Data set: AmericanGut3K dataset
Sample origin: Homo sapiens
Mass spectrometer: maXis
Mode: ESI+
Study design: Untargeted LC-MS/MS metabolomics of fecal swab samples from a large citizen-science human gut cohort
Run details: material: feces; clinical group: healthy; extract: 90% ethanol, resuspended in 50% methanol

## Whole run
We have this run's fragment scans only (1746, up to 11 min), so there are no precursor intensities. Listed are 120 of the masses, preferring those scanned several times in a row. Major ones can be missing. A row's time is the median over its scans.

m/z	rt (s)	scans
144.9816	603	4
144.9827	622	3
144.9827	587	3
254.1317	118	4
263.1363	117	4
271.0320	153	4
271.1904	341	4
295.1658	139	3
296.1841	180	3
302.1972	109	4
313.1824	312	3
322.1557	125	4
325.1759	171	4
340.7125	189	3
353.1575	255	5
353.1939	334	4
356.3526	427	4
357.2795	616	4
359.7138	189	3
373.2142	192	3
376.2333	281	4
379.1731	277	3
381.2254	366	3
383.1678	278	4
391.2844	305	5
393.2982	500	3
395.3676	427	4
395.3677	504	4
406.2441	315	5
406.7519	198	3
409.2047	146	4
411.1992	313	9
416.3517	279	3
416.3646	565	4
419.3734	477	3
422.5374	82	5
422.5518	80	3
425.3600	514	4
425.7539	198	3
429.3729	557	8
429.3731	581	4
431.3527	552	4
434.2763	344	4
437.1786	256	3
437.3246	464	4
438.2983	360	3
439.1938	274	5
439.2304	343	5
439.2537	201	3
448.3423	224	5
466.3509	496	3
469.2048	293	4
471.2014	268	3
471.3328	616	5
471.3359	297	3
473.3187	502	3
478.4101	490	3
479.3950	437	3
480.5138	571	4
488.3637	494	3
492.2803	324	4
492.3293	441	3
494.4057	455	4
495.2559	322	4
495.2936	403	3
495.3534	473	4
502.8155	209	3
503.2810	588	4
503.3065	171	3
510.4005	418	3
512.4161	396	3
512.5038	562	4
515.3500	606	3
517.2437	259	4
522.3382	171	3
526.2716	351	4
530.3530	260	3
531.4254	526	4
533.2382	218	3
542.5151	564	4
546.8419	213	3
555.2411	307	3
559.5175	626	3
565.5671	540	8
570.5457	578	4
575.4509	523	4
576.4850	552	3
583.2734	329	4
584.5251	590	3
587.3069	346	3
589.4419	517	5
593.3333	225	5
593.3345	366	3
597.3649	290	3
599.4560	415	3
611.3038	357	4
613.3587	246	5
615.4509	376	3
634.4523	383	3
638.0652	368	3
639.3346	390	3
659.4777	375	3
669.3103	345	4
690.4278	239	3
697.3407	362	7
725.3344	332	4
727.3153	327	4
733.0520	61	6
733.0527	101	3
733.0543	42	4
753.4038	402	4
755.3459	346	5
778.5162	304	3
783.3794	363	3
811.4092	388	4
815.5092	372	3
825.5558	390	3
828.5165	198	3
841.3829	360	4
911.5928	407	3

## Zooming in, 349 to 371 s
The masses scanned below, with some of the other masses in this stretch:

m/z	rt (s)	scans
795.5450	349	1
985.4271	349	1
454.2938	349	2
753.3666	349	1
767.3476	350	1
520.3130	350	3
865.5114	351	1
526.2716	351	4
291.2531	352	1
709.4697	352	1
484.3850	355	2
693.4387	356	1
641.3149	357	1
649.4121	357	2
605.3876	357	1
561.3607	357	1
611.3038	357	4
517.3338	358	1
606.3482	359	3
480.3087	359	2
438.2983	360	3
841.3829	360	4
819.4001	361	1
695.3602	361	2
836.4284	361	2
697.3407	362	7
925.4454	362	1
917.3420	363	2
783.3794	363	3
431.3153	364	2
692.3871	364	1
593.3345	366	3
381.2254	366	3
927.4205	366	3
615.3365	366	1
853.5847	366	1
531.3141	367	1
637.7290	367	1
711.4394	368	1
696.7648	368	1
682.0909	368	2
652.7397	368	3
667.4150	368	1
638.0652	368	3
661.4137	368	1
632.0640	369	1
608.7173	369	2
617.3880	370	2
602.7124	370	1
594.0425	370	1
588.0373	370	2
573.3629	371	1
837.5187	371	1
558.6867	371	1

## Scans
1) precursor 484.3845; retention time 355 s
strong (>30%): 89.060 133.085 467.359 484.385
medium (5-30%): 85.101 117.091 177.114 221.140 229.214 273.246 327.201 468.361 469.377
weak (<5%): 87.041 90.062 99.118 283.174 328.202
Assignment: Fragment formulas: 467.359 C24H51O8+, 327.201 C14H31O8+, 117.091 C6H13O2+, 89.060 C4H9O2+, 85.101 C6H13+. [M+NH4]+ of C24H50O8; a weak lead is CCCCCCCCCCOCCOCCOCCOCCOCCOCCOCCO or something close to it. Likely class: Organooxygen compounds.

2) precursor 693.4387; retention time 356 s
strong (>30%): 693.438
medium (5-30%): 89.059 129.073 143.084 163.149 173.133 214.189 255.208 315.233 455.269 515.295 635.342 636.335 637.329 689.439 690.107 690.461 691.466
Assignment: Low-mass fragments fit 173.133 C13H17+, 89.059 C4H9O2+. Possible markers: 89.059 (polyethylene glycol unit). Formula: undetermined. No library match.

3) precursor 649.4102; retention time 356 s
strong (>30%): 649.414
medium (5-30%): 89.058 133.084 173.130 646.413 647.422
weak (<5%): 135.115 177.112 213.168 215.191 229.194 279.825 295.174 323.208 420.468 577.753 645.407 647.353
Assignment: Best ion formula, uncertain: C31H62NaO12+. Another ion of the same compound would help confirm this.

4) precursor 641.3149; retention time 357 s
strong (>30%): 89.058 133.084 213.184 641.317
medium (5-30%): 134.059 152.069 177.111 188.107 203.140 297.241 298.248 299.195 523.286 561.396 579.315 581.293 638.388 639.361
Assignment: Neutral losses: C2H4O2 to 581.293. Formula: undetermined. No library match.

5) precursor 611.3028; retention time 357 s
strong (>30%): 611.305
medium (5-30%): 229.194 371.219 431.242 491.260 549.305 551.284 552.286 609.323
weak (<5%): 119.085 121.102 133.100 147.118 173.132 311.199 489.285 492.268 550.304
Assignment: Best ion formula, uncertain: C29H48NaO12+. A better scan would help confirm this.

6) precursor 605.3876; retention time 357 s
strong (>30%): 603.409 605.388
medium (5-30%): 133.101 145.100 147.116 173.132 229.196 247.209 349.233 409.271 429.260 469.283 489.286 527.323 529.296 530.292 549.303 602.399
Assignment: Ion formula C29H58NaO11+; adduct and structure open. Another ion of the same compound would help confirm this.

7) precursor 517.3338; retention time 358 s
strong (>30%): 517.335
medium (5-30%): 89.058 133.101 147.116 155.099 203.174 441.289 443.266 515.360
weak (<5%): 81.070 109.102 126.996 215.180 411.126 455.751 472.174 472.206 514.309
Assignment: Low-mass fragments fit 147.116 C11H15+, 81.070 C6H9+. Formula: undetermined. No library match.

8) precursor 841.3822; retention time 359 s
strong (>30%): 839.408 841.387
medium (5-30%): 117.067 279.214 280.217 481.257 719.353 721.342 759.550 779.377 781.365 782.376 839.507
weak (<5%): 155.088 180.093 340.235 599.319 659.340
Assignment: Best ion formula, uncertain: C41H54N8NaO10+. A better scan would help confirm this.

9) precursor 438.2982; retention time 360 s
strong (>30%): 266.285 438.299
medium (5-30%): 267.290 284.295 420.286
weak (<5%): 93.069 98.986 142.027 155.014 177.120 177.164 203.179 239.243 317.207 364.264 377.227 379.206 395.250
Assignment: Neutral losses: H2O to 420.286. Tentatively the lipid LPE O-16:1 (C21H44NO6P, [M+H]+).

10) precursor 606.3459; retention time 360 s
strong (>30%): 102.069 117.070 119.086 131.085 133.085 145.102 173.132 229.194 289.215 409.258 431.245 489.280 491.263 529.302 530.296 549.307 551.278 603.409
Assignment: Best ion formula, uncertain: C29H52NO12+. A better scan would help confirm this.

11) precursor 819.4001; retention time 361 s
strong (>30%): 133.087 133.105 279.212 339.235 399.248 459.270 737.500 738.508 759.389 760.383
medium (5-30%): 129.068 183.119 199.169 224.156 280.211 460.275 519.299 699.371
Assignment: Best ion formula, uncertain: C39H63O18+. A better scan would help confirm this.

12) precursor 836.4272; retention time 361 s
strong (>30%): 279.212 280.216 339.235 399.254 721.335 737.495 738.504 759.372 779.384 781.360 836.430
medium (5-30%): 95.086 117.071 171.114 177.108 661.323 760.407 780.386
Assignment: Best ion formula, uncertain: C39H66NO18+. Another ion of the same compound would help confirm this.

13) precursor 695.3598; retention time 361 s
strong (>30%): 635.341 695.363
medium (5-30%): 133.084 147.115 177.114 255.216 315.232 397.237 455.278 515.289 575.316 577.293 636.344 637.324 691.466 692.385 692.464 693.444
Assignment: Neutral losses: C2H4O2 to 635.341. Best ion formula, uncertain: C36H55O13+. A better scan would help confirm this.

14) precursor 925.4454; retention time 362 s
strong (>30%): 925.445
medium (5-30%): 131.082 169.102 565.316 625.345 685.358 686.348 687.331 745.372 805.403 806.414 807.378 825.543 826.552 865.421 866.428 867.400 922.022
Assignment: Neutral losses: C2H4O2 to 865.421. Best ion formula, uncertain: C44H70NaO19+. A better scan would help confirm this.

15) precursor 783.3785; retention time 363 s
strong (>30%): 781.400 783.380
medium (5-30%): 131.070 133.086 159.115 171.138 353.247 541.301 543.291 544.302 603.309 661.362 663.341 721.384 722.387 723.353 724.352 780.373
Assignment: Neutral losses: C2H4O2 to 723.353. Formula: undetermined. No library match.

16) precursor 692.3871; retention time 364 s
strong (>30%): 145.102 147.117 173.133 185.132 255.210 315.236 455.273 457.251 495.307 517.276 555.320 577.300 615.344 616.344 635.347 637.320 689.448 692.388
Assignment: Best ion formula, uncertain: C33H58NO14+. A better scan would help confirm this.

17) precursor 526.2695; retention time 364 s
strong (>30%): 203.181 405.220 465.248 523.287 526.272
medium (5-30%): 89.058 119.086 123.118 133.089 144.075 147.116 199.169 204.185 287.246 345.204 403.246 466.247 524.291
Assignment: Neutral losses: C2H4O2 to 466.247. Low-mass fragments fit 147.116 C11H15+, 119.086 C9H11+, 89.058 C4H9O2+. Possible markers: 89.058 (polyethylene glycol unit). Formula: undetermined. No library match.

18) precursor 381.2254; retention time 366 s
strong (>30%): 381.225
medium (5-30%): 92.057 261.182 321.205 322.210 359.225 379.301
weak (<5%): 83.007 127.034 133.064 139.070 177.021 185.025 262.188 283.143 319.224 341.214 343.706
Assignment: Neutral losses: C2H4O2 to 321.205. Best ion formula, uncertain: C19H34NaO6+. A better scan would help confirm this.

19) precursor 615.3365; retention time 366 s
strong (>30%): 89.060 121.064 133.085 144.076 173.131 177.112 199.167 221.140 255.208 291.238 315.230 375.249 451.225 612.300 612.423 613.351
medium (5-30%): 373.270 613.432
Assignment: Best ion formula, uncertain: C31H51O12+. A better scan would help confirm this.

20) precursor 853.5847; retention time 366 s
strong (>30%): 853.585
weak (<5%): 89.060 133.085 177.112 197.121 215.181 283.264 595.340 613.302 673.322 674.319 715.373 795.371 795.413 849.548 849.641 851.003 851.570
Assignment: Best ion formula, uncertain: C42H86NaO15+. Another ion of the same compound would help confirm this.

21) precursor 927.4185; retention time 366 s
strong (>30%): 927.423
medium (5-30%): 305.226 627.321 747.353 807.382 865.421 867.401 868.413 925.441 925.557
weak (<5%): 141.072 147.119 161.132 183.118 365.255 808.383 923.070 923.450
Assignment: Neutral losses: C6H12O6 to 747.353. Low-mass fragments fit 161.132 C12H17+. Formula: undetermined. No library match.

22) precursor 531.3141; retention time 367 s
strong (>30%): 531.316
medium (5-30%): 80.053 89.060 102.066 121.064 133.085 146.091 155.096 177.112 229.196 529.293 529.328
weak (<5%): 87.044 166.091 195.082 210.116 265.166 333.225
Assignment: Low-mass fragments fit 146.091 C5H12N3O2+, 89.060 C4H9O2+, 87.044 C4H7O2+. Possible markers: 89.060 (polyethylene glycol unit). Formula: undetermined. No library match.

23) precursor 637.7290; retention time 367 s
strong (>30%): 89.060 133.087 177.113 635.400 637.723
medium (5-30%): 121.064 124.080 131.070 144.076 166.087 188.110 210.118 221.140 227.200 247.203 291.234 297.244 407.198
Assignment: Low-mass fragments fit 89.060 C4H9O2+. Possible markers: 89.060 (polyethylene glycol unit). Formula: undetermined. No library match.

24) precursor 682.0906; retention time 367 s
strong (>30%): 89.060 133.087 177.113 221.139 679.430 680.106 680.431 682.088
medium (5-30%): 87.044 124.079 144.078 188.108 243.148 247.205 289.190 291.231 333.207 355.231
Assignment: Low-mass fragments fit 89.060 C4H9O2+, 87.044 C4H7O2+. Possible markers: 89.060 (polyethylene glycol unit). Formula: undetermined. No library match.

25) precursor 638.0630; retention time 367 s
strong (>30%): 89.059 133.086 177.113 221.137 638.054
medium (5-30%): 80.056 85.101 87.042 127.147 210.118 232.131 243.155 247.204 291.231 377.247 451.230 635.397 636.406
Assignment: Low-mass fragments fit 127.147 C9H19+, 89.059 C4H9O2+, 85.101 C6H13+. Possible markers: 89.059 (polyethylene glycol unit). Formula: undetermined. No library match.

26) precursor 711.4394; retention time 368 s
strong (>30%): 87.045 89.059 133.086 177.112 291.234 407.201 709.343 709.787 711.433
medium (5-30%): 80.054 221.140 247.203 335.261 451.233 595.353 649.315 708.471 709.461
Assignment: Low-mass fragments fit 89.059 C4H9O2+. Possible markers: 89.059 (polyethylene glycol unit). Formula: undetermined. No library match.

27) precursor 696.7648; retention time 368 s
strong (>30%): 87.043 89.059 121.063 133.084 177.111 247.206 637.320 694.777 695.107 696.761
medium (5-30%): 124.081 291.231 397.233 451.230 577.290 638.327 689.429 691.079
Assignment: Low-mass fragments fit 89.059 C4H9O2+, 87.043 C4H7O2+. Possible markers: 89.059 (polyethylene glycol unit). Formula: undetermined. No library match.

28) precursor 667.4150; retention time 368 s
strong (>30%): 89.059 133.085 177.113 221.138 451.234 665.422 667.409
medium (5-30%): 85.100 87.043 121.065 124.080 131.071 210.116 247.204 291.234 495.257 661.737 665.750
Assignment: Low-mass fragments fit 121.065 C8H9O+, 89.059 C4H9O2+, 87.043 C4H7O2+, 85.100 C6H13+. Possible markers: 89.059 (polyethylene glycol unit). Formula: undetermined. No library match.

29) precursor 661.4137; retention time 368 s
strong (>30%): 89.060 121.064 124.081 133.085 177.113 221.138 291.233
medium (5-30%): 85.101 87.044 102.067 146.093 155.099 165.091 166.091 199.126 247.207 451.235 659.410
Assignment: Low-mass fragments fit 89.060 C4H9O2+, 87.044 C4H7O2+, 85.101 C6H13+. Possible markers: 89.060 (polyethylene glycol unit). Formula: undetermined. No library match.

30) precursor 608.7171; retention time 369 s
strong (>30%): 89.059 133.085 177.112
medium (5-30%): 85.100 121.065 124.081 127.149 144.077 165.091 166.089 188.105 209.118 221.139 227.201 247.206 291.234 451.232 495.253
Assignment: Low-mass fragments fit 121.065 C8H9O+, 89.059 C4H9O2+, 85.100 C6H13+. Possible markers: 89.059 (polyethylene glycol unit). Formula: undetermined. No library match.

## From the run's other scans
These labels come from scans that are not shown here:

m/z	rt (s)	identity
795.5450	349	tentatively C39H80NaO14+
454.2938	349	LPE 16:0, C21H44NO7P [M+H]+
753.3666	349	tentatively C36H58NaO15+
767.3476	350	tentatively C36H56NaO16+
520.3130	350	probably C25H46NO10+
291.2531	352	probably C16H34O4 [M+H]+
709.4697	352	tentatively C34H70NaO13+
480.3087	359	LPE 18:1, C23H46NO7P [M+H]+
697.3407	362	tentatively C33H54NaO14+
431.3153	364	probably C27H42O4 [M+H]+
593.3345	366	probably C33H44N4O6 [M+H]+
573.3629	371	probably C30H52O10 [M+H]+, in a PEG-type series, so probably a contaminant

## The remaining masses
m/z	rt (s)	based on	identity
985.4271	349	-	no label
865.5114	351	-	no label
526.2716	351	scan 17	no label
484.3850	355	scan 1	tentatively CCCCCCCCCCOCCOCCOCCOCCOCCOCCOCCO or an isomer, C24H50O8 [M+NH4]+, usually a lab contaminant
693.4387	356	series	probably an ethoxylated polymer, one of a series with steps of C2H4O
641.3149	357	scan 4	no label
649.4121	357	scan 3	tentatively C31H62NaO12+, in a PEG-type series, so probably a contaminant
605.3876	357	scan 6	probably C29H58NaO11+, in a PEG-type series, so probably a contaminant
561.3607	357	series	probably an ethoxylated polymer, one of a series with steps of C2H4O
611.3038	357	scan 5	tentatively C29H48NaO12+
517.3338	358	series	probably an ethoxylated polymer, one of a series with steps of C2H4O
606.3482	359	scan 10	tentatively C29H52NO12+
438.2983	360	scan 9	tentatively LPE O-16:1, C21H44NO6P [M+H]+
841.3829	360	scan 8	tentatively C41H54N8NaO10+
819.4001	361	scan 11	tentatively C39H63O18+
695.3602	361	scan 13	tentatively C36H55O13+
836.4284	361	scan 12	tentatively C39H66NO18+
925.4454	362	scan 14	tentatively C44H70NaO19+
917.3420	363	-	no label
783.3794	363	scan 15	no label
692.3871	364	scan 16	tentatively C33H58NO14+
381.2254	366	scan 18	tentatively C19H34NaO6+
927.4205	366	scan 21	no label
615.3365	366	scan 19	tentatively C31H51O12+
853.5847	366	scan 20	tentatively C42H86NaO15+
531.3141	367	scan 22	no label
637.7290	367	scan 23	no label
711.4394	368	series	probably an ethoxylated polymer, one of a series with steps of C2H4O
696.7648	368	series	probably an ethoxylated polymer, one of a series with steps of C2H4O
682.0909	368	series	probably an ethoxylated polymer, one of a series with steps of C2H4O
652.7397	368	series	probably an ethoxylated polymer, one of a series with steps of C2H4O
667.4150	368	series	probably an ethoxylated polymer, one of a series with steps of C2H4O
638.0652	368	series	probably an ethoxylated polymer, one of a series with steps of C2H4O
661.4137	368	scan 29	no label
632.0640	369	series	probably an ethoxylated polymer, one of a series with steps of C2H4O
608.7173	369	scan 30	no label
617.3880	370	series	probably an ethoxylated polymer, one of a series with steps of C2H4O
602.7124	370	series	probably an ethoxylated polymer, one of a series with steps of C2H4O
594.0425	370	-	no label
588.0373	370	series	probably an ethoxylated polymer, one of a series with steps of C2H4O
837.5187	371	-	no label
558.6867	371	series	probably an ethoxylated polymer, one of a series with steps of C2H4O